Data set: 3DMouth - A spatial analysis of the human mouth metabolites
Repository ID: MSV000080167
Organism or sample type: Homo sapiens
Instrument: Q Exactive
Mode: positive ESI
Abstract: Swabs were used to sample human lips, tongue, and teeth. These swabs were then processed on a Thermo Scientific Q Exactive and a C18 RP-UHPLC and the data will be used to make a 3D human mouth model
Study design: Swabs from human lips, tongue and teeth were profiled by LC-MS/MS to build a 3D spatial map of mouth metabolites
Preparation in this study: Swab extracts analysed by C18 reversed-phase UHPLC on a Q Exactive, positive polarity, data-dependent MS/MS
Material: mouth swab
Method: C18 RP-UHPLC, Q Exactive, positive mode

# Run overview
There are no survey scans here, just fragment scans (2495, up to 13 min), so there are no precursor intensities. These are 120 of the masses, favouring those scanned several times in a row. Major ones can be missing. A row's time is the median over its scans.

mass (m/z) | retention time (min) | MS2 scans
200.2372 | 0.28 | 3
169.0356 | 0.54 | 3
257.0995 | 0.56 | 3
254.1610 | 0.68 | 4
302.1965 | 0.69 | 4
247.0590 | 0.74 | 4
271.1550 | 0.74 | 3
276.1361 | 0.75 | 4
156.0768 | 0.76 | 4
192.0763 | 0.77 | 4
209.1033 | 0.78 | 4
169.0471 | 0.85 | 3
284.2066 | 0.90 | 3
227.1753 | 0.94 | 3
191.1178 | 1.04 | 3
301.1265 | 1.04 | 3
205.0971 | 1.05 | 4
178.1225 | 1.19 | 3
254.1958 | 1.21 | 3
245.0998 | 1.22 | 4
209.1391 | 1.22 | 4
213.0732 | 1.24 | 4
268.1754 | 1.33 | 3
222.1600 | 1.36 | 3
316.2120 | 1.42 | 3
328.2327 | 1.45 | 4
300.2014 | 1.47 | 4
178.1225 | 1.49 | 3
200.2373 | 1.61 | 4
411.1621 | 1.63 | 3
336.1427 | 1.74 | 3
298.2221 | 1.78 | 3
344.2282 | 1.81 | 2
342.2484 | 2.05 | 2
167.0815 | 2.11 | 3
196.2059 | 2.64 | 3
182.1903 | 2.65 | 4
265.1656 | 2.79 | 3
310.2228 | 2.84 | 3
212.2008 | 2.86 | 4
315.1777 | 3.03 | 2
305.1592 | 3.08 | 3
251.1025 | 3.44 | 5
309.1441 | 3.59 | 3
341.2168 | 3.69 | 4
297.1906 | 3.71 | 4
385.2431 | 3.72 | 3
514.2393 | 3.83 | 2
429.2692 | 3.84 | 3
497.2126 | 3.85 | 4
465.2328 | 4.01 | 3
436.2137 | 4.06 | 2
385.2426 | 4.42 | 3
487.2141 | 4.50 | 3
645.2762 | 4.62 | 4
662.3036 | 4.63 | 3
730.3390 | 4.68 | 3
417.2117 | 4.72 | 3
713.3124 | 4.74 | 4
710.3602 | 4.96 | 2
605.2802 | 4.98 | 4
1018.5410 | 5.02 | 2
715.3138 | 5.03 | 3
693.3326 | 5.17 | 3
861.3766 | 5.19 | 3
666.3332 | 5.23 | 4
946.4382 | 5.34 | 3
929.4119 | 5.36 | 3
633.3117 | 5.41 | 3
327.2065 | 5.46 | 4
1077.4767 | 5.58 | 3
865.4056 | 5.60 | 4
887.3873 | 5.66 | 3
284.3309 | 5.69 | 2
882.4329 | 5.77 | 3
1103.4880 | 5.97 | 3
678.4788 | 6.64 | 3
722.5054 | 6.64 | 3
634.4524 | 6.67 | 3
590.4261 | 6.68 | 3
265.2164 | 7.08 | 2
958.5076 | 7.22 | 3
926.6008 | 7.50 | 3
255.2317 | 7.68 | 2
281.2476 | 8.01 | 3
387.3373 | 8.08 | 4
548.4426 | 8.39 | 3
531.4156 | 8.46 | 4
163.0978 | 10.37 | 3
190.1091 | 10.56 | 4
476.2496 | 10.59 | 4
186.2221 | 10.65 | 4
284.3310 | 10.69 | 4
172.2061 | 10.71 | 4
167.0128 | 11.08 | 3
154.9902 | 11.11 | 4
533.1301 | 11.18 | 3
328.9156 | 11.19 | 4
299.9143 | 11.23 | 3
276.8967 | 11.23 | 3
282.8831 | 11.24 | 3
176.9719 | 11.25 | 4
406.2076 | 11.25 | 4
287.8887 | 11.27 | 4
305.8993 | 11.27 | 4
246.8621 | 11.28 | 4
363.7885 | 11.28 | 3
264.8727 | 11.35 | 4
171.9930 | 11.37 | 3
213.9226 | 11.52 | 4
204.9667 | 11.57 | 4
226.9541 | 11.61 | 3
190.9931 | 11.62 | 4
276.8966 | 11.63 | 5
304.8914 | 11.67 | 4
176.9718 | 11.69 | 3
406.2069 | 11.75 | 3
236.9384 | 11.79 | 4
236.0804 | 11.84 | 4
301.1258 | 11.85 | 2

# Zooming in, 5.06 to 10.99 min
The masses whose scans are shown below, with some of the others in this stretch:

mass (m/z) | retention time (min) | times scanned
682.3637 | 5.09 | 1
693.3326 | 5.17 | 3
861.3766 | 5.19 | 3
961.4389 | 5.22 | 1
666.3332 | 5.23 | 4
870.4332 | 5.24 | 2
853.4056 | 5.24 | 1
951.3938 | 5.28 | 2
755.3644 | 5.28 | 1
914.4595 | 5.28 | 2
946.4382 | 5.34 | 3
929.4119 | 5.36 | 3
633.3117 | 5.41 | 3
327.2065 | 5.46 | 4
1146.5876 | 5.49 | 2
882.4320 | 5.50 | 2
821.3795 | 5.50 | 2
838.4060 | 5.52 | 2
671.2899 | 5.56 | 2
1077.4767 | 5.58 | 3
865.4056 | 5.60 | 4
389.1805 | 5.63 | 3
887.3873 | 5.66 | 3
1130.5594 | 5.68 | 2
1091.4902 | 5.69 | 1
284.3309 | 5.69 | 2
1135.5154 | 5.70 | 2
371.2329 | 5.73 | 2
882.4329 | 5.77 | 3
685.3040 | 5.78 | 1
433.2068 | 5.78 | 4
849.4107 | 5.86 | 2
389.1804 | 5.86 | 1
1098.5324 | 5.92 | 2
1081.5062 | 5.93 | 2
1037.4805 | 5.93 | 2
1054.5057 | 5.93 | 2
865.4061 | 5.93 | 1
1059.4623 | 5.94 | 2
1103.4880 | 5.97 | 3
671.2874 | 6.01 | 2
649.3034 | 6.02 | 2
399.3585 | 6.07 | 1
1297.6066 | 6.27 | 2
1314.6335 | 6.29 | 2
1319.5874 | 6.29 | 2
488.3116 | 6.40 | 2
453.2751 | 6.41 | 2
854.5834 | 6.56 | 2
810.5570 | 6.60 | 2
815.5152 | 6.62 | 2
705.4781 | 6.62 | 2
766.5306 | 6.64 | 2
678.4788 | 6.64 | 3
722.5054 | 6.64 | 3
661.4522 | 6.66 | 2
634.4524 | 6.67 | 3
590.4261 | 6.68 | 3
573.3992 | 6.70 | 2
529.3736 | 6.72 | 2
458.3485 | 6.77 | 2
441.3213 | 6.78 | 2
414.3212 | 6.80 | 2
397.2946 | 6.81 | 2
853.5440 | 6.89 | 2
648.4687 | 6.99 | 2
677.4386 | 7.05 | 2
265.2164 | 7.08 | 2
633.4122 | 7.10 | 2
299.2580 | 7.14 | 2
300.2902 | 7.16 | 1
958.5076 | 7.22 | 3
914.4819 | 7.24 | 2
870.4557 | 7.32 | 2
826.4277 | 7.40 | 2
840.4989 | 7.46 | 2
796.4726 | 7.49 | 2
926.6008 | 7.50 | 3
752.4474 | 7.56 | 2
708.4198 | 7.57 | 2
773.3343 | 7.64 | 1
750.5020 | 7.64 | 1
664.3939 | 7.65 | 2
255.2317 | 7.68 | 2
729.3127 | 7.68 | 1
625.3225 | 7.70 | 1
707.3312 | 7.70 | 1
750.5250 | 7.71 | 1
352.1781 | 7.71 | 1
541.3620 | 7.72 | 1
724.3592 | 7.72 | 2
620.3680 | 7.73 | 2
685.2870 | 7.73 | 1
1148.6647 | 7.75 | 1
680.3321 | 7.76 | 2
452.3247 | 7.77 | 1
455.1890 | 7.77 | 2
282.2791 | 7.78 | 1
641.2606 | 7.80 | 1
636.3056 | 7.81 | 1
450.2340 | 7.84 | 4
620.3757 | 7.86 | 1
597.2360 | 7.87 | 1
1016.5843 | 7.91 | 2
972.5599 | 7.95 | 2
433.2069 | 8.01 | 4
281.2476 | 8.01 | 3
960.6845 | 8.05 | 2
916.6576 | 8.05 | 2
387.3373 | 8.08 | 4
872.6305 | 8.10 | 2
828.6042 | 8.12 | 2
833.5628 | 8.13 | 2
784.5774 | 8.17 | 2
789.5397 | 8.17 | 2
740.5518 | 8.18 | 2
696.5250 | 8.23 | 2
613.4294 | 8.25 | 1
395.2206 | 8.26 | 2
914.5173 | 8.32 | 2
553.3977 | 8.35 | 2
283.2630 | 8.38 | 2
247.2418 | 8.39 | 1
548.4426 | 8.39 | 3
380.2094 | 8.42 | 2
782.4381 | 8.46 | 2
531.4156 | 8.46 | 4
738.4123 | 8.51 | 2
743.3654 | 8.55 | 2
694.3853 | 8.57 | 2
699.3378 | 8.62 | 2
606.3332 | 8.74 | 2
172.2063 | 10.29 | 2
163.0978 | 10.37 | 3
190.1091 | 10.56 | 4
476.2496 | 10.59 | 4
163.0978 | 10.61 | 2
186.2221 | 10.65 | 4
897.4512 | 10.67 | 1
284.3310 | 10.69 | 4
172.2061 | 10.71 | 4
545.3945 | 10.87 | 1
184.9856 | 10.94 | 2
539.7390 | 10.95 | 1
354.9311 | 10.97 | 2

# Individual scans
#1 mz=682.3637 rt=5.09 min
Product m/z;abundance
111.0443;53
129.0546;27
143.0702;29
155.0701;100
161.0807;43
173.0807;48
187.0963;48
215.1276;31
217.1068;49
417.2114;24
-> Likely formula C31H52O15 ([M+NH4]+, ion C31H56NO15+).
Annotated peaks:
- 417.2114: C20H33O9+
- 217.1068: C10H17O5+
- 215.1276: C11H19O4+
- 187.0963: C9H15O4+
- 161.0807: C7H13O4+
- 143.0702: C7H11O3+
- 129.0546: C6H9O3+
- 111.0443: C6H7O2+

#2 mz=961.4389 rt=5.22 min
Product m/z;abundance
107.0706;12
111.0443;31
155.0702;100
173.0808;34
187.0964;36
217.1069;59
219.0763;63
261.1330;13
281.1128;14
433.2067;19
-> Small ions: 107.0706 C4H11O3+.

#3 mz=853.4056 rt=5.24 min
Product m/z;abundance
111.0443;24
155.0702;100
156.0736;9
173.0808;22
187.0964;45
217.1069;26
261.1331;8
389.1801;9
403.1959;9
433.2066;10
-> Tentative composition C39H65O20+.
Annotated peaks:
- 433.2066: C20H33O10+
- 403.1959: C19H31O9+
- 389.1801: C18H29O9+
- 261.1331: C12H21O6+
- 217.1069: C10H17O5+
- 187.0964: C9H15O4+
- 111.0443: C6H7O2+
Possible structures for C39H64O20 [M+H]+ (probability):
- COC(=O)CCCCC(=O)OCCOCCOC(=O)CCCCC(=O)OCCOCCOC(=O)CCCCC(=O)OCCOCCOC(=O)CCCCC(=O)OCCO (in silico) (11%)
- none of these (89%)

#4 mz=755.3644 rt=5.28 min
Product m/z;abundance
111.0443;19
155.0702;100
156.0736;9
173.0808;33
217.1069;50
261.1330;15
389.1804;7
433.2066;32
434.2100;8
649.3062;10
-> Likely formula C34H58O18 ([M+H]+, ion C34H59O18+).
Annotated peaks:
- 649.3062: C30H49O15+
- 433.2066: C20H33O10+
- 389.1804: C18H29O9+
- 261.1330: C12H21O6+
- 217.1069: C10H17O5+
- 111.0443: C6H7O2+

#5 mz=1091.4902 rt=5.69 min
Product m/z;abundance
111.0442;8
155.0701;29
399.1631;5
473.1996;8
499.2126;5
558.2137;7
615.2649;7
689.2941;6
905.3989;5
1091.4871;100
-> Unknown.

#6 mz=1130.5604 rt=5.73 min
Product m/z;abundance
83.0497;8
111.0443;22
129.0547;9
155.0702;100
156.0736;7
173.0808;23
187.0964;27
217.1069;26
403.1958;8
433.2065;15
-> Tentative composition C51H88NO26+.
Annotated peaks:
- 433.2065: C20H33O10+
- 403.1958: C19H31O9+
- 217.1069: C10H17O5+
- 187.0964: C9H15O4+
- 129.0547: C6H9O3+
- 111.0443: C6H7O2+
- 83.0497: C5H7O+

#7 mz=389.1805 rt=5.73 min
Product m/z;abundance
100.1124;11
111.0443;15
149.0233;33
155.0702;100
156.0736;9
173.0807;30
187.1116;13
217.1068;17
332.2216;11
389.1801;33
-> [M+H]+ of C18H28O9; best candidate, uncertain: 1,4,7,14,17-pentaoxacyclotricosane-8,13,18,23-tetrone, O=C1CCCCC(=O)OCCOC(=O)CCCCC(=O)OCCOCCO1.
Annotated peaks:
- 389.1801: C18H29O9+ (precursor)
- 217.1068: C10H17O5+
- 187.1116: C13H15O+
- 149.0233: C8H5O3+
- 111.0443: C6H7O2+
Possible structures for C18H28O9 [M+H]+ (probability):
- 1,4,7,14,17-pentaoxacyclotricosane-8,13,18,23-tetrone, O=C1CCCCC(=O)OCCOC(=O)CCCCC(=O)OCCOCCO1 (64%)
- none of these (36%)

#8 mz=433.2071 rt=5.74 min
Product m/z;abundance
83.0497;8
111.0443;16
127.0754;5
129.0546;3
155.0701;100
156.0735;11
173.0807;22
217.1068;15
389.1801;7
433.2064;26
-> [M+H]+ of C20H32O10; best candidate, uncertain: 1,4,7,14,17,20-hexaoxacyclohexacosane-8,13,21,26-tetrone, O=C1CCCCC(=O)OCCOCCOC(=O)CCCCC(=O)OCCOCCO1. Likely class: Carboxylic acids and derivatives.
Annotated peaks:
- 433.2064: C20H33O10+ (precursor)
- 389.1801: C18H29O9+
- 217.1068: C10H17O5+
- 127.0754: C7H11O2+
- 111.0443: C6H7O2+
- 83.0497: C5H7O+
Possible structures for C20H32O10 [M+H]+ (probability):
- 1,4,7,14,17,20-hexaoxacyclohexacosane-8,13,21,26-tetrone, O=C1CCCCC(=O)OCCOCCOC(=O)CCCCC(=O)OCCOCCO1 (67%)
- none of these (33%)

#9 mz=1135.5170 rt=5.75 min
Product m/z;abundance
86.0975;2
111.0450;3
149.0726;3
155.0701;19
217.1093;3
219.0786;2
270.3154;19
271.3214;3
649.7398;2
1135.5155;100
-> Small ions: 111.0450 C6H7O2+, 86.0975 C5H12N+.

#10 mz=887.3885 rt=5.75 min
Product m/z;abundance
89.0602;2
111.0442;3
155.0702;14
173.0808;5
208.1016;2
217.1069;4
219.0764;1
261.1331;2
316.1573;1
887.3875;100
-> Likely formula C40H64O20 ([M+Na]+, ion C40H64NaO20+). This ion alone may not settle the call.
Annotated peaks:
- 887.3875: C40H64NaO20+ (precursor)
- 217.1069: C10H17O5+
- 111.0442: C6H7O2+
- 89.0602: C4H9O2+

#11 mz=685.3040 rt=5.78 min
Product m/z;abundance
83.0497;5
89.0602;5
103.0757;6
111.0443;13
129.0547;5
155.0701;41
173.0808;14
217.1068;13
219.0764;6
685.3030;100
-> Small ions: 89.0602 C4H9O2+, 83.0497 C5H7O+.

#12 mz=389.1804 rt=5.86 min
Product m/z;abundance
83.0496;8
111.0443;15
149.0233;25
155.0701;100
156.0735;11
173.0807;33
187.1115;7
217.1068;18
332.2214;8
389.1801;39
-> [M+H]+ of C18H28O9; best candidate, uncertain: 1,4,7,14,17-pentaoxacyclotricosane-8,13,18,23-tetrone, O=C1CCCCC(=O)OCCOC(=O)CCCCC(=O)OCCOCCO1.
Annotated peaks:
- 389.1801: C18H29O9+ (precursor)
- 217.1068: C10H17O5+
- 187.1115: C13H15O+
- 149.0233: C8H5O3+
- 111.0443: C6H7O2+
- 83.0496: C5H7O+
Possible structures for C18H28O9 [M+H]+ (probability):
- 1,4,7,14,17-pentaoxacyclotricosane-8,13,18,23-tetrone, O=C1CCCCC(=O)OCCOC(=O)CCCCC(=O)OCCOCCO1 (65%)
- none of these (35%)

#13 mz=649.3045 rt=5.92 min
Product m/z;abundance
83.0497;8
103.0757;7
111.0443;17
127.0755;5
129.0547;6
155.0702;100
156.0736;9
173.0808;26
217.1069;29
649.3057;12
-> Tentative composition C30H49O15+.
Annotated peaks:
- 649.3057: C30H49O15+ (precursor)
- 217.1069: C10H17O5+
- 129.0547: C6H9O3+
- 127.0755: C7H11O2+
- 111.0443: C6H7O2+
- 103.0757: C5H11O2+
- 83.0497: C5H7O+
Possible structures for C30H48O15 [M+H]+ (probability):
- O=C1CCCCC(=O)OCCOCCOC(=O)CCCCC(=O)OCCOCCOC(=O)CCCCC(=O)OCCOCCO1 (in silico) (22%)
- none of these (78%)

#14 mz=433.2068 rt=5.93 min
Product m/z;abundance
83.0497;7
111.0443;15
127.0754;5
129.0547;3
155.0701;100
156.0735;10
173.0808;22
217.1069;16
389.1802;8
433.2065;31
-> [M+H]+ of C20H32O10; best candidate, uncertain: 1,4,7,14,17,20-hexaoxacyclohexacosane-8,13,21,26-tetrone, O=C1CCCCC(=O)OCCOCCOC(=O)CCCCC(=O)OCCOCCO1.
Annotated peaks:
- 433.2065: C20H33O10+ (precursor)
- 389.1802: C18H29O9+
- 217.1069: C10H17O5+
- 127.0754: C7H11O2+
- 111.0443: C6H7O2+
- 83.0497: C5H7O+
Possible structures for C20H32O10 [M+H]+ (probability):
- 1,4,7,14,17,20-hexaoxacyclohexacosane-8,13,21,26-tetrone, O=C1CCCCC(=O)OCCOCCOC(=O)CCCCC(=O)OCCOCCO1 (67%)
- none of these (33%)

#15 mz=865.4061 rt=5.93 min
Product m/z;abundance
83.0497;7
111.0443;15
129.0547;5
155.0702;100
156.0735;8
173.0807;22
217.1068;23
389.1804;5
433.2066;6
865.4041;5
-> Tentative composition C40H65O20+.
Annotated peaks:
- 865.4041: C40H65O20+ (precursor)
- 433.2066: C20H33O10+
- 389.1804: C18H29O9+
- 217.1068: C10H17O5+
- 129.0547: C6H9O3+
- 111.0443: C6H7O2+
- 83.0497: C5H7O+

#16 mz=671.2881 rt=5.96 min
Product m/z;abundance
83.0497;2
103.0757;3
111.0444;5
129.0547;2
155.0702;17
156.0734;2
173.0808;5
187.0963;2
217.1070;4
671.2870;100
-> Likely formula C30H48O15 ([M+Na]+, ion C30H48NaO15+). This ion alone may not settle the call.
Annotated peaks:
- 671.2870: C30H48NaO15+ (precursor)
- 217.1070: C10H17O5+
- 187.0963: C9H15O4+
- 129.0547: C6H9O3+
- 111.0444: C6H7O2+
- 103.0757: C5H11O2+
- 83.0497: C5H7O+

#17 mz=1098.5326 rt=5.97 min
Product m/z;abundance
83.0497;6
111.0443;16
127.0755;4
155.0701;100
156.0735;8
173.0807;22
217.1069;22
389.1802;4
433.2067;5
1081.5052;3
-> Likely formula C50H80O25 ([M+NH4]+, ion C50H84NO25+).
Annotated peaks:
- 433.2067: C20H33O10+
- 389.1802: C18H29O9+
- 217.1069: C10H17O5+
- 127.0755: C7H11O2+
- 111.0443: C6H7O2+
- 83.0497: C5H7O+

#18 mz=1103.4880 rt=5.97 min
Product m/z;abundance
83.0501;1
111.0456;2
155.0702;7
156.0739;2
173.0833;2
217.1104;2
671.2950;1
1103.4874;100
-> Comes out with scan 17, and together they fit one molecule, C50H80O25, as [M+NH4]+ there and [M+Na]+ here. From this scan alone: Tentative composition C52H79O25+. This scan alone may not settle the call.

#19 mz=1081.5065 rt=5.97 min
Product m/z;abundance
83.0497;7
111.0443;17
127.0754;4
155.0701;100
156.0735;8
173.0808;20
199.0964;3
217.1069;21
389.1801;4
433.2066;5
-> Elutes with scan 17, and the two masses fit one molecule, C50H80O25, as [M+NH4]+ there and [M+H]+ here. So this ion is probably C50H81O25+.
Annotated peaks:
- 433.2066: C20H33O10+
- 217.1069: C10H17O5+
- 127.0754: C7H11O2+
- 111.0443: C6H7O2+
- 83.0497: C5H7O+

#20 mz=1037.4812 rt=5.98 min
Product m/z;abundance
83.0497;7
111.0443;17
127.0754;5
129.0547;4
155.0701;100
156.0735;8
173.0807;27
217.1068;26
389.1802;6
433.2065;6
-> Tentative composition C48H77O24+.
Annotated peaks:
- 433.2065: C20H33O10+
- 389.1802: C18H29O9+
- 217.1068: C10H17O5+
- 129.0547: C6H9O3+
- 127.0754: C7H11O2+
- 111.0443: C6H7O2+
- 83.0497: C5H7O+

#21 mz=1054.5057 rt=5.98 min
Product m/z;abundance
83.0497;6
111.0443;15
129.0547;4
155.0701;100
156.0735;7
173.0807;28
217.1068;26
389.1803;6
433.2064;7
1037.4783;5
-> Tentative composition C48H80NO24+.
Annotated peaks:
- 1037.4783: C48H77O24+
- 433.2064: C20H33O10+
- 389.1803: C18H29O9+
- 217.1068: C10H17O5+
- 129.0547: C6H9O3+
- 111.0443: C6H7O2+
- 83.0497: C5H7O+

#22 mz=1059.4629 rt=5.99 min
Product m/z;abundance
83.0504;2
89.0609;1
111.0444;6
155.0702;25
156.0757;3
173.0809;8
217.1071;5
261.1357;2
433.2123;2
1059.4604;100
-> Likely formula C48H76O24 ([M+Na]+, ion C48H76NaO24+). This ion alone may not settle the call.
Annotated peaks:
- 1059.4604: C48H76NaO24+ (precursor)
- 217.1071: C10H17O5+
- 111.0444: C6H7O2+
- 89.0609: C4H9O2+

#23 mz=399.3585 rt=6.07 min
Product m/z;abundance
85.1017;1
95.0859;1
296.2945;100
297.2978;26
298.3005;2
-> [M+H]+ of C23H46N2O3; probably pendecamaine, CCCCCCCCCCCCCCCC(=O)NCCC[N+](C)(C)CC(=O)[O-] or a near isomer.
Annotated peaks:
- 296.2945: C19H38NO+

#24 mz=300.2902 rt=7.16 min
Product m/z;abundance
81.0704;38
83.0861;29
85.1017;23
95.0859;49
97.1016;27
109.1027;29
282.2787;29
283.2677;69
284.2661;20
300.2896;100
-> Composition C18H38NO2+; not identified further.
Annotated peaks:
- 300.2896: C18H38NO2+ (precursor)
- 282.2787: C18H36NO+
- 97.1016: C7H13+
- 95.0859: C7H11+
- 85.1017: C6H13+
- 83.0861: C6H11+
- 81.0704: C6H9+

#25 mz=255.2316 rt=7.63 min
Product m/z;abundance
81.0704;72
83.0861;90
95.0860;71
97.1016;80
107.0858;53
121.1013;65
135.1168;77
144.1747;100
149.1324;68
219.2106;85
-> Composition C16H31O2+; not identified further. Likely class: Fatty Acyls.
Annotated peaks:
- 219.2106: C16H27+
- 135.1168: C10H15+
- 121.1013: C9H13+
- 107.0858: C8H11+
- 97.1016: C7H13+
- 95.0860: C7H11+
- 83.0861: C6H11+
- 81.0704: C6H9+

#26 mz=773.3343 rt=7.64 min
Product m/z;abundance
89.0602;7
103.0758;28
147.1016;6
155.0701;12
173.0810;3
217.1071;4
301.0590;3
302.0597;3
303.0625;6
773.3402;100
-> Small ions: 89.0602 C4H9O2+. Commonly read as 89.0602 (polyethylene glycol unit), though other structures fit.

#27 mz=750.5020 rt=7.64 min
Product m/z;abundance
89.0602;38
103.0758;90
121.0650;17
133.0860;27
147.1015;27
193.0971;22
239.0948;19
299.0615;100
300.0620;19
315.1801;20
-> Small ions: 89.0602 C4H9O2+. Commonly read as 89.0602 (polyethylene glycol unit), though other structures fit.

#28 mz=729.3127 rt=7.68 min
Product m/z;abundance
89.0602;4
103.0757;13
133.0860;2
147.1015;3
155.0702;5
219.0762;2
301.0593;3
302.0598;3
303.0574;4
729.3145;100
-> Small ions: 89.0602 C4H9O2+. Commonly read as 89.0602 (polyethylene glycol unit), though other structures fit.

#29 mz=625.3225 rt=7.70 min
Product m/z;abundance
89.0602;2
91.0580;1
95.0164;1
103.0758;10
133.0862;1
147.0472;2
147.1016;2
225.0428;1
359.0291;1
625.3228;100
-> Small ions: 89.0602 C4H9O2+. Commonly read as 89.0602 (polyethylene glycol unit), though other structures fit.

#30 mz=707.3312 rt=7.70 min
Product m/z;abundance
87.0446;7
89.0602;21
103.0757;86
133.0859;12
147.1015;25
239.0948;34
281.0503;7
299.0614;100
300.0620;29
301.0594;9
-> Small ions: 89.0602 C4H9O2+, 87.0446 C4H7O2+. Commonly read as 89.0602 (polyethylene glycol unit), though other structures fit.

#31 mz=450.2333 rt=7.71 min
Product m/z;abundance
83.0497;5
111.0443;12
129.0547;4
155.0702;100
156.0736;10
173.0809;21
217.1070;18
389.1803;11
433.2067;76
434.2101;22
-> [M+NH4]+ of C20H32O10, probably 1,4,7,14,17,20-hexaoxacyclohexacosane-8,13,21,26-tetrone, O=C1CCCCC(=O)OCCOCCOC(=O)CCCCC(=O)OCCOCCO1. Likely class: Carboxylic acids and derivatives.
Annotated peaks:
- 433.2067: C20H33O10+
- 389.1803: C18H29O9+
- 217.1070: C10H17O5+
- 111.0443: C6H7O2+
- 83.0497: C5H7O+
Possible structures for C20H32O10 [M+NH4]+ (probability):
- 1,4,7,14,17,20-hexaoxacyclohexacosane-8,13,21,26-tetrone, O=C1CCCCC(=O)OCCOCCOC(=O)CCCCC(=O)OCCOCCO1 (74%)
- none of these (26%)

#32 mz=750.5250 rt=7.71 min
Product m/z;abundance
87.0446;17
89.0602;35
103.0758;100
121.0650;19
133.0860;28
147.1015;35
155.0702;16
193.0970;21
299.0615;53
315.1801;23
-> Small ions: 89.0602 C4H9O2+, 87.0446 C4H7O2+. Commonly read as 89.0602 (polyethylene glycol unit), though other structures fit.

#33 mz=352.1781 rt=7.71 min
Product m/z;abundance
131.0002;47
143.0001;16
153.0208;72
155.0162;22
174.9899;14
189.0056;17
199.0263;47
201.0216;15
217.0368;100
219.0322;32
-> Likely metal adduct ion.

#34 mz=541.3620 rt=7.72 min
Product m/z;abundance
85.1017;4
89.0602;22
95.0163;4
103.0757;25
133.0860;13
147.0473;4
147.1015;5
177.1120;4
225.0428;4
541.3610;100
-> Small ions: 89.0602 C4H9O2+, 85.1017 C6H13+. Commonly read as 89.0602 (polyethylene glycol unit), though other structures fit.

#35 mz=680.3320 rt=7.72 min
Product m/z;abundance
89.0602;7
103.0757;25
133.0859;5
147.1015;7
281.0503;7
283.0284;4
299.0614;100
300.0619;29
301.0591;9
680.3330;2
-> Likely siloxane background ion.

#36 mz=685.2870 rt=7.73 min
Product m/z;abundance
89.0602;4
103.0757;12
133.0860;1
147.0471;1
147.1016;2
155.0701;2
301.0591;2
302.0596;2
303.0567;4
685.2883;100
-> Small ions: 89.0602 C4H9O2+. Commonly read as 89.0602 (polyethylene glycol unit), though other structures fit.

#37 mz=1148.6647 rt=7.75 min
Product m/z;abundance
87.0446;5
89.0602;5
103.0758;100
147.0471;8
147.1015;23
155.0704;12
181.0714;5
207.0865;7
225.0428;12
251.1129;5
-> Small ions: 103.0758 C5H11O2+, 89.0602 C4H9O2+.

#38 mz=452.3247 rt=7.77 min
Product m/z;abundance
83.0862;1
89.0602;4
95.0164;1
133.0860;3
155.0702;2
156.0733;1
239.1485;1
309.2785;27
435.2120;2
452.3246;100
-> Likely formula C26H43N3O2 ([M+Na]+, ion C26H43N3NaO2+). Likely class: Benzene and substituted derivatives. This ion alone may not settle the call.
Annotated peaks:
- 452.3246: C26H43N3NaO2+ (precursor)
- 83.0862: C6H11+

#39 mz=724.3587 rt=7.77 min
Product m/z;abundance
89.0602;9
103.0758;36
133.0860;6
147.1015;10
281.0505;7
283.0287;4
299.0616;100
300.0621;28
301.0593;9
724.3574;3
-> Likely siloxane background ion.

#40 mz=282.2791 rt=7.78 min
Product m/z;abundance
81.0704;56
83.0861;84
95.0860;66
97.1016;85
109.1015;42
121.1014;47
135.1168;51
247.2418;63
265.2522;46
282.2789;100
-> A weak lead: FA 18:1 amide, C18H35NO, [M+H]+.
Annotated peaks:
- 282.2789: C18H36NO+ (precursor)
- 265.2522: C18H33O+
- 247.2418: C18H31+
- 135.1168: C10H15+
- 121.1014: C9H13+
- 109.1015: C8H13+
- 97.1016: C7H13+
- 95.0860: C7H11+
- 83.0861: C6H11+
- 81.0704: C6H9+

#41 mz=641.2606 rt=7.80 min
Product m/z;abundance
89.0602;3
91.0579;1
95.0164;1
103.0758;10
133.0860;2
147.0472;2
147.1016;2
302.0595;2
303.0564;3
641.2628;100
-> Small ions: 89.0602 C4H9O2+. Commonly read as 89.0602 (polyethylene glycol unit), though other structures fit.

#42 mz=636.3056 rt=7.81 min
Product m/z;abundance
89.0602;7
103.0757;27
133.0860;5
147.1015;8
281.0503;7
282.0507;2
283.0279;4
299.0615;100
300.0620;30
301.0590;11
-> Likely siloxane background ion.

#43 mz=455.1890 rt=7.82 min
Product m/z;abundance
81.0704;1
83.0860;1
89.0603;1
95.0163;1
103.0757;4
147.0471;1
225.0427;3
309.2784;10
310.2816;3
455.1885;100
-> Composition C20H32NaO10+; not identified further. This ion alone may not settle the call.

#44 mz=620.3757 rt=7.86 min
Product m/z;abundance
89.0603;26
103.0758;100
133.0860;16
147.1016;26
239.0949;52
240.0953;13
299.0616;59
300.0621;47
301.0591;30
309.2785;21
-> Small ions: 103.0758 C5H11O2+, 89.0603 C4H9O2+. Commonly read as 89.0603 (polyethylene glycol unit), though other structures fit.

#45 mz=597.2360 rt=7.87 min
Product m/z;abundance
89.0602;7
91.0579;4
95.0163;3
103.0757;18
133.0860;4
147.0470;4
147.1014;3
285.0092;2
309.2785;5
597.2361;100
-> Small ions: 89.0602 C4H9O2+. Commonly read as 89.0602 (polyethylene glycol unit), though other structures fit.

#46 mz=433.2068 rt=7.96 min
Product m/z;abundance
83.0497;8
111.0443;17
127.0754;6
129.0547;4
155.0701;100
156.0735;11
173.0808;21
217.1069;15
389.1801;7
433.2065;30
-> [M+H]+ of C20H32O10; best candidate, uncertain: 1,4,7,14,17,20-hexaoxacyclohexacosane-8,13,21,26-tetrone, O=C1CCCCC(=O)OCCOCCOC(=O)CCCCC(=O)OCCOCCO1.
Annotated peaks:
- 433.2065: C20H33O10+ (precursor)
- 389.1801: C18H29O9+
- 217.1069: C10H17O5+
- 129.0547: C6H9O3+
- 127.0754: C7H11O2+
- 111.0443: C6H7O2+
- 83.0497: C5H7O+
Possible structures for C20H32O10 [M+H]+ (probability):
- 1,4,7,14,17,20-hexaoxacyclohexacosane-8,13,21,26-tetrone, O=C1CCCCC(=O)OCCOCCOC(=O)CCCCC(=O)OCCOCCO1 (67%)
- none of these (33%)

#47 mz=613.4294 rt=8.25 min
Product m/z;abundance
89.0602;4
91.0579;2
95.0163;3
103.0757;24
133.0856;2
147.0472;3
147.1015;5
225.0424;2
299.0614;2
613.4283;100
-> Likely formula C32H62O9 ([M+Na]+, ion C32H62NaO9+).
Annotated peaks:
- 613.4283: C32H62NaO9+ (precursor)
- 147.1015: C7H15O3+
- 103.0757: C5H11O2+

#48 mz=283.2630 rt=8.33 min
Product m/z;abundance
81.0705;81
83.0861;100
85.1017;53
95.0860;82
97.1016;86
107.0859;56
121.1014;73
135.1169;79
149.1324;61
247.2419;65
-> C18H34O2, [M+H]+: FA 18:1 or an isomer (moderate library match).
Annotated peaks:
- 247.2419: C18H31+
- 149.1324: C11H17+
- 135.1169: C10H15+
- 121.1014: C9H13+
- 107.0859: C8H11+
- 97.1016: C7H13+
- 95.0860: C7H11+
- 85.1017: C6H13+
- 83.0861: C6H11+
- 81.0705: C6H9+

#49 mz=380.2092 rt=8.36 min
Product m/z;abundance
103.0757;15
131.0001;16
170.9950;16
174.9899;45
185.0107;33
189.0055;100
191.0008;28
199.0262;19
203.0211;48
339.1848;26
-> Likely metal adduct ion.

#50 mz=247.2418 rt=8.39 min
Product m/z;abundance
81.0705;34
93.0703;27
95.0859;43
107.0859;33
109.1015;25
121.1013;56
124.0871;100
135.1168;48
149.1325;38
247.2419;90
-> Elutes with scan 48, and the two masses fit one molecule, C18H34O2, as [M+H]+ there and [M+H-2H2O]+ here. That would make the ion C18H31+.
Annotated peaks:
- 247.2419: C18H31+ (precursor)
- 149.1325: C11H17+
- 135.1168: C10H15+
- 121.1013: C9H13+
- 109.1015: C8H13+
- 107.0859: C8H11+
- 95.0859: C7H11+
- 93.0703: C7H9+
- 81.0705: C6H9+
Possible structures (probability):
- octadeca-7,9,12-trien-6-ol, CCCCCC=CCC=CC=CC(O)CCCCC as [M+H-H2O]+ (16%)
- octadeca-9,12,15-trien-8-ol, CCC=CCC=CCC=CC(O)CCCCCCC as [M+H-H2O]+ (8%)
- octadeca-3,6,9,12-tetraene, CCC=CCC=CCC=CCC=CCCCCC as [M+H]+ (6%)
- none of these (70%)

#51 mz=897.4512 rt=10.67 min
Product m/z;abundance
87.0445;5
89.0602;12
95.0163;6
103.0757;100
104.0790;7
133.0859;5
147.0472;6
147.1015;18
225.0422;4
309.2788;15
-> Small ions: 89.0602 C4H9O2+, 87.0445 C4H7O2+.

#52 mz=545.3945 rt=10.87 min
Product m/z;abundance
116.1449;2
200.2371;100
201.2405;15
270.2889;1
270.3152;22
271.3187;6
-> Formula candidates: C32H53N2O5+ 0.14.

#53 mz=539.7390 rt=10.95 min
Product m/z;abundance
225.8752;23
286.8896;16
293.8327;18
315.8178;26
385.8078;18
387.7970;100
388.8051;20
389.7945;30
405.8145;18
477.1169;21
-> Likely inorganic or metal-containing ion.

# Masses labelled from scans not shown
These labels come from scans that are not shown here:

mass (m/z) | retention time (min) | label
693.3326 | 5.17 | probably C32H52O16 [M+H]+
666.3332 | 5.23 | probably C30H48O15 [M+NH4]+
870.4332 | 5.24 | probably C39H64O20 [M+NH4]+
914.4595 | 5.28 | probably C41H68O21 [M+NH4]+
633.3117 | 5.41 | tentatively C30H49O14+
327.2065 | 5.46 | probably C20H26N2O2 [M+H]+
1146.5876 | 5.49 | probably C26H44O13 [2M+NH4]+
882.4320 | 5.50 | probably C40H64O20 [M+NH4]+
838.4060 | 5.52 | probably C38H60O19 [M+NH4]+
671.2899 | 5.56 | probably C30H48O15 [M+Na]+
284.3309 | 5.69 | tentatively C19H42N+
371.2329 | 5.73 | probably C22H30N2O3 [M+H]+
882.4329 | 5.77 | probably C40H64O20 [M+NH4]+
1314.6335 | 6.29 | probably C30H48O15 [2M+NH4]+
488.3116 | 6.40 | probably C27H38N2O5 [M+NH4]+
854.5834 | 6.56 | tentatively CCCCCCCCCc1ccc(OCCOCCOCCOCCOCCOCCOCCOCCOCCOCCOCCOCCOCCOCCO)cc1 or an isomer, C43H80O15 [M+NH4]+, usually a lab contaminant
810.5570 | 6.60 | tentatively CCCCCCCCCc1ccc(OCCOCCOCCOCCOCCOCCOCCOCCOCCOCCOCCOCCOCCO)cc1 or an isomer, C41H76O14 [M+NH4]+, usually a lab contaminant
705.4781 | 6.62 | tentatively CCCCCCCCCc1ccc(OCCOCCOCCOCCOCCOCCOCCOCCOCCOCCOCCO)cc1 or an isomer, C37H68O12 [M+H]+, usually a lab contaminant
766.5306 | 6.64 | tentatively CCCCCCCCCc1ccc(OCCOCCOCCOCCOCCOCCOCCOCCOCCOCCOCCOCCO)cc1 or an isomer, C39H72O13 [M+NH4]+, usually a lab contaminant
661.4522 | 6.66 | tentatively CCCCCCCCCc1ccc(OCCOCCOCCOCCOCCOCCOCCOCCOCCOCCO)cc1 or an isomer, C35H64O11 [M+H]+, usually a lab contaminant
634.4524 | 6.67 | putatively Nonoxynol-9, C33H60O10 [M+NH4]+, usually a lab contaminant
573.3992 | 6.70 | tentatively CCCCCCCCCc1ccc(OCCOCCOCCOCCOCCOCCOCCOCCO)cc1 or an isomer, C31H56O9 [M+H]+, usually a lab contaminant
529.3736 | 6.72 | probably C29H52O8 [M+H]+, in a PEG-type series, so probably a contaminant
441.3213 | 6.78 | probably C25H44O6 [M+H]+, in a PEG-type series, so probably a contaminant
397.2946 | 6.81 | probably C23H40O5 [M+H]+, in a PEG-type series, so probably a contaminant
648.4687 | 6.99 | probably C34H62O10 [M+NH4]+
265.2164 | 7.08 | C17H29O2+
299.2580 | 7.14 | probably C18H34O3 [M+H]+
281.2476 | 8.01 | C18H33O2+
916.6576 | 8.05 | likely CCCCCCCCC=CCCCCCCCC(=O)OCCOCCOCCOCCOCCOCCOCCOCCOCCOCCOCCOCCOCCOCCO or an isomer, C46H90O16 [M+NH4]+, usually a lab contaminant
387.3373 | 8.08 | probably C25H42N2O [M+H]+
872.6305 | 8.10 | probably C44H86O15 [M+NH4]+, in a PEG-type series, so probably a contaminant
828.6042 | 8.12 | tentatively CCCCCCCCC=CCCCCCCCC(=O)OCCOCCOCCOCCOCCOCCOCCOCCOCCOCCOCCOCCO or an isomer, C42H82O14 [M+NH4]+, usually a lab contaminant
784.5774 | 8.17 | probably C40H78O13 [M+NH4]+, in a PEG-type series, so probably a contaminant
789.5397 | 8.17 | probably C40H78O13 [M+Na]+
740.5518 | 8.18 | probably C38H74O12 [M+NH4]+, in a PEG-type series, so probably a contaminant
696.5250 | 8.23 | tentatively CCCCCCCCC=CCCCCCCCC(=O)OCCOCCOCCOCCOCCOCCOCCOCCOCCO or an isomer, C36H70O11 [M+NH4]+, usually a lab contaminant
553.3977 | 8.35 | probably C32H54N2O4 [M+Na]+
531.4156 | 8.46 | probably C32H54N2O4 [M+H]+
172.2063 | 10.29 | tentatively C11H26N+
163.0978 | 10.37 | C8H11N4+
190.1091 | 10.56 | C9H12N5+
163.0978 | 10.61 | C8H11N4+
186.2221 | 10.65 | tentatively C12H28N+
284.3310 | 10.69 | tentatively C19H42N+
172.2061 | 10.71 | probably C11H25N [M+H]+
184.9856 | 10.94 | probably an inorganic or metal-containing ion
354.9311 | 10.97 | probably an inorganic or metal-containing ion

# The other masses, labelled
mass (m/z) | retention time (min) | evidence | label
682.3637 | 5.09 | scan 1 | probably C31H52O15 [M+NH4]+
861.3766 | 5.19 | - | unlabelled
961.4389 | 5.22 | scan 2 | unlabelled
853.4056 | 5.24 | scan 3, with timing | probably [M+H]+ of the molecule that gives 870.4332 (C39H64O20)
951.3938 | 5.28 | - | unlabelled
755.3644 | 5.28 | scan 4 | probably C34H58O18 [M+H]+
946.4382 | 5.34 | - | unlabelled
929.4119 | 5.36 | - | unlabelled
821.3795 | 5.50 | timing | probably [M+H]+ of the molecule that gives 838.4060 (C38H60O19)
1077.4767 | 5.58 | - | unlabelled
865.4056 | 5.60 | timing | probably [M+H]+ of the molecule that gives 887.3873 (C40H64O20)
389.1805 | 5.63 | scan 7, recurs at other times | tentatively 1,4,7,14,17-pentaoxacyclotricosane-8,13,18,23-tetrone, C18H28O9 [M+H]+, usually a lab contaminant (perhaps background, or a peak's tail)
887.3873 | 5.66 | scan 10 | probably C40H64O20 [M+Na]+
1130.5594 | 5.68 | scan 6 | tentatively C51H88NO26+
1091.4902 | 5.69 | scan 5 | unlabelled
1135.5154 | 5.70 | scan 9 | unlabelled
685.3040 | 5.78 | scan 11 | unlabelled
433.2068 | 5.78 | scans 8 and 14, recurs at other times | tentatively 1,4,7,14,17,20-hexaoxacyclohexacosane-8,13,21,26-tetrone, C20H32O10 [M+H]+, usually a lab contaminant (perhaps background, or a peak's tail)
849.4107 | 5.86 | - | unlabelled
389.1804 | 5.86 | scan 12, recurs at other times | tentatively 1,4,7,14,17-pentaoxacyclotricosane-8,13,18,23-tetrone, C18H28O9 [M+H]+, usually a lab contaminant (perhaps background, or a peak's tail)
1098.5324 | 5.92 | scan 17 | probably C50H80O25 [M+NH4]+
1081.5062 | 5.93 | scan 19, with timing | probably [M+H]+ of the molecule that gives 1098.5324 (C50H80O25)
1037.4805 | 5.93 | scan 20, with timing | probably [M+H]+ of the molecule that gives 1059.4623 (C48H76O24)
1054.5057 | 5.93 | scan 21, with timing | probably [M+NH4]+ of the molecule that gives 1059.4623 (C48H76O24)
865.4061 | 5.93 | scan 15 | tentatively C40H65O20+
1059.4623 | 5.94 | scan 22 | probably C48H76O24 [M+Na]+
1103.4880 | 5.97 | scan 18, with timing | tentatively C52H79O25+, though it may just be [M+Na]+ of the molecule that gives 1098.5324 (C50H80O25)
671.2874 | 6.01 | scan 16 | probably C30H48O15 [M+Na]+
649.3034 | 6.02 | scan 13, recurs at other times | tentatively C30H49O15+ (perhaps background, or a peak's tail)
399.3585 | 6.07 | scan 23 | likely pendecamaine or an isomer, C23H46N2O3 [M+H]+, usually a lab contaminant
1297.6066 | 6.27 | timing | probably [2M+H]+ of the molecule that gives 1314.6335 (C30H48O15)
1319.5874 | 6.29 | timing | probably [2M+Na]+ of the molecule that gives 1314.6335 (C30H48O15)
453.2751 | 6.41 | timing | probably [M+H-H2O]+ of the molecule that gives 488.3116 (C27H38N2O5)
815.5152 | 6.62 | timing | probably [M+Na]+ of the molecule that gives 810.5570 (C41H76O14), usually a lab contaminant
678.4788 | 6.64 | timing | probably [M+NH4]+ of the molecule that gives 661.4522 (C35H64O11), usually a lab contaminant
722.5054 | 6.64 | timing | probably [M+NH4]+ of the molecule that gives 705.4781 (C37H68O12), usually a lab contaminant
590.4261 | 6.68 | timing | probably [M+NH4]+ of the molecule that gives 573.3992 (tentatively CCCCCCCCCc1ccc(OCCOCCOCCOCCOCCOCCOCCOCCO)cc1 or an isomer), usually a lab contaminant
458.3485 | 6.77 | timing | probably [M+NH4]+ of the molecule that gives 441.3213 (C25H44O6), in a PEG-type series, so probably a contaminant
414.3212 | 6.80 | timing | probably [M+NH4]+ of the molecule that gives 397.2946 (C23H40O5), in a PEG-type series, so probably a contaminant
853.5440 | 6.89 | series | probably an ethoxylated polymer, in a series with steps of C2H4O
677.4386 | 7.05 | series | probably an ethoxylated polymer, in a series with steps of C2H4O
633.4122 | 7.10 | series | probably an ethoxylated polymer, in a series with steps of C2H4O
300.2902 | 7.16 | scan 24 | C18H38NO2+
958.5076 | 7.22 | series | probably an ethoxylated polymer, in a series with steps of C2H4O
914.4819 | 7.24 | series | probably an ethoxylated polymer, in a series with steps of C2H4O
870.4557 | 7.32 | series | probably an ethoxylated polymer, in a series with steps of C2H4O
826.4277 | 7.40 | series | probably an ethoxylated polymer, in a series with steps of C2H4O
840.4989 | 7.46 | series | probably an ethoxylated polymer, in a series with steps of C2H4O
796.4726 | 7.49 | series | probably an ethoxylated polymer, in a series with steps of C2H4O
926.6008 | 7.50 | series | probably an ethoxylated polymer, in a series with steps of C2H4O
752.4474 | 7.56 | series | probably an ethoxylated polymer, in a series with steps of C2H4O
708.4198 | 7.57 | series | probably an ethoxylated polymer, in a series with steps of C2H4O
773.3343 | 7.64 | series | probably an ethoxylated polymer, in a series with steps of C2H4O
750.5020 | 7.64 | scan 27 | unlabelled
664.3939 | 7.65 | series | probably an ethoxylated polymer, in a series with steps of C2H4O
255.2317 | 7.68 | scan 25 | C16H31O2+
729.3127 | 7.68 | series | probably an ethoxylated polymer, in a series with steps of C2H4O
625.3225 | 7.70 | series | probably an ethoxylated polymer, in a series with steps of C2H4O
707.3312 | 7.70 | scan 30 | unlabelled
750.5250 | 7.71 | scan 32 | unlabelled
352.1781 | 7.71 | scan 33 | probably a metal adduct ion
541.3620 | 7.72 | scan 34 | unlabelled
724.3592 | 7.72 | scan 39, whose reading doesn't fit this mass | probably an ethoxylated polymer, in a series with steps of C2H4O
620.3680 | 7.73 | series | probably an ethoxylated polymer, in a series with steps of C2H4O
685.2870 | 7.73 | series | probably an ethoxylated polymer, in a series with steps of C2H4O
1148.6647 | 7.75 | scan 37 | unlabelled
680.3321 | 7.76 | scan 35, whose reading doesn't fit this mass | probably an ethoxylated polymer, in a series with steps of C2H4O
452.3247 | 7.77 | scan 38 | probably C26H43N3O2 [M+Na]+
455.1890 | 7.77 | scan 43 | probably C20H32NaO10+
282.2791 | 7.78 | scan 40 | tentatively FA 18:1 amide, C18H35NO [M+H]+, usually a lab contaminant
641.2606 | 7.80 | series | probably an ethoxylated polymer, in a series with steps of C2H4O
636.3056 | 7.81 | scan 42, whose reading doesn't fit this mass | probably an ethoxylated polymer, in a series with steps of C2H4O
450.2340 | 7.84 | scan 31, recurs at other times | likely 1,4,7,14,17,20-hexaoxacyclohexacosane-8,13,21,26-tetrone, C20H32O10 [M+NH4]+, usually a lab contaminant (perhaps background, or a peak's tail)
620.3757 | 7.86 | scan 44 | unlabelled
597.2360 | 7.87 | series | probably an ethoxylated polymer, in a series with steps of C2H4O
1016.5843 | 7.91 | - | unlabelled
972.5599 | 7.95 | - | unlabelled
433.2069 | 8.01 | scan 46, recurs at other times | tentatively 1,4,7,14,17,20-hexaoxacyclohexacosane-8,13,21,26-tetrone, C20H32O10 [M+H]+, usually a lab contaminant (perhaps background, or a peak's tail)
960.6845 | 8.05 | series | probably an ethoxylated polymer, in a series with steps of C2H4O
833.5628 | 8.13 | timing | probably [M+Na]+ of the molecule that gives 828.6042 (C42H82O14), usually a lab contaminant
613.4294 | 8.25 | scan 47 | probably C32H62O9 [M+Na]+
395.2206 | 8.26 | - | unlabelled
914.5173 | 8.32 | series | probably an ethoxylated polymer, in a series with steps of C2H4O
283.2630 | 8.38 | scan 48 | tentatively FA 18:1 or an isomer, C18H34O2 [M+H]+
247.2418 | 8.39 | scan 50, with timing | probably [M+H-2H2O]+ of the molecule that gives 283.2630 (tentatively FA 18:1 or an isomer)
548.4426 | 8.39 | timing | probably [M+NH4]+ of the molecule that gives 531.4156 (C32H54N2O4)
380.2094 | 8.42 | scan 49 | probably a metal adduct ion
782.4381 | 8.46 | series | probably an ethoxylated polymer, in a series with steps of C2H4O
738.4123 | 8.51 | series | probably an ethoxylated polymer, in a series with steps of C2H4O
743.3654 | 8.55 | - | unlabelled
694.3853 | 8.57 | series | probably an ethoxylated polymer, in a series with steps of C2H4O
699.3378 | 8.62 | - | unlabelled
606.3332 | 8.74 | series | probably an ethoxylated polymer, in a series with steps of C2H4O
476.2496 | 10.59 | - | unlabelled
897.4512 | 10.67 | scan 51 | unlabelled
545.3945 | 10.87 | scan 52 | unlabelled
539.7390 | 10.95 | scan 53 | probably an inorganic or metal-containing ion

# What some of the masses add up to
- At 5.24 min, 2 masses probably come from one molecule, C39H64O20: 870.4332 [M+NH4]+ and 853.4056 [M+H]+.
- At 5.52 min, 2 masses probably come from one molecule, C38H60O19: 838.4060 [M+NH4]+ and 821.3795 [M+H]+.
- At 5.66 min, 2 masses probably come from one molecule, C40H64O20: 887.3873 [M+Na]+ and 865.4056 [M+H]+.
- At 5.92 min, 2 masses probably come from one molecule, C50H80O25: 1098.5324 [M+NH4]+ and 1081.5062 [M+H]+.
- At 5.94 min, 3 masses probably come from one molecule, C48H76O24: 1059.4623 [M+Na]+, 1037.4805 [M+H]+ and 1054.5057 [M+NH4]+.
- At 6.29 min, 3 masses probably come from one molecule, C30H48O15: 1314.6335 [2M+NH4]+, 1297.6066 [2M+H]+ and 1319.5874 [2M+Na]+.
- At 6.40 min, 2 masses probably come from one molecule, C27H38N2O5: 488.3116 [M+NH4]+ and 453.2751 [M+H-H2O]+.
- At 6.60 min, 2 masses probably come from one molecule, tentatively CCCCCCCCCc1ccc(OCCOCCOCCOCCOCCOCCOCCOCCOCCOCCOCCOCCOCCO)cc1 or an isomer (C41H76O14), usually a lab contaminant: 810.5570 [M+NH4]+ and 815.5152 [M+Na]+.
- At 6.62 min, 2 masses probably come from one molecule, tentatively CCCCCCCCCc1ccc(OCCOCCOCCOCCOCCOCCOCCOCCOCCOCCOCCO)cc1 or an isomer (C37H68O12), usually a lab contaminant: 705.4781 [M+H]+ and 722.5054 [M+NH4]+.
- At 6.66 min, 2 masses probably come from one molecule, tentatively CCCCCCCCCc1ccc(OCCOCCOCCOCCOCCOCCOCCOCCOCCOCCO)cc1 or an isomer (C35H64O11), usually a lab contaminant: 661.4522 [M+H]+ and 678.4788 [M+NH4]+.
- At 6.70 min, 2 masses probably come from one molecule, tentatively CCCCCCCCCc1ccc(OCCOCCOCCOCCOCCOCCOCCOCCO)cc1 or an isomer (C31H56O9), usually a lab contaminant: 573.3992 [M+H]+ and 590.4261 [M+NH4]+.
- At 6.78 min, 2 masses probably come from one molecule, C25H44O6, in a PEG-type series, so probably a contaminant: 441.3213 [M+H]+ and 458.3485 [M+NH4]+.
- At 6.81 min, 2 masses probably come from one molecule, C23H40O5, in a PEG-type series, so probably a contaminant: 397.2946 [M+H]+ and 414.3212 [M+NH4]+.
- At 8.12 min, 2 masses probably come from one molecule, tentatively CCCCCCCCC=CCCCCCCCC(=O)OCCOCCOCCOCCOCCOCCOCCOCCOCCOCCOCCOCCO or an isomer (C42H82O14), usually a lab contaminant: 828.6042 [M+NH4]+ and 833.5628 [M+Na]+.
- At 8.38 min, 2 masses probably come from one molecule, tentatively FA 18:1 or an isomer (C18H34O2): 283.2630 [M+H]+ and 247.2418 [M+H-2H2O]+.
- At 8.46 min, 2 masses probably come from one molecule, C32H54N2O4: 531.4156 [M+H]+ and 548.4426 [M+NH4]+.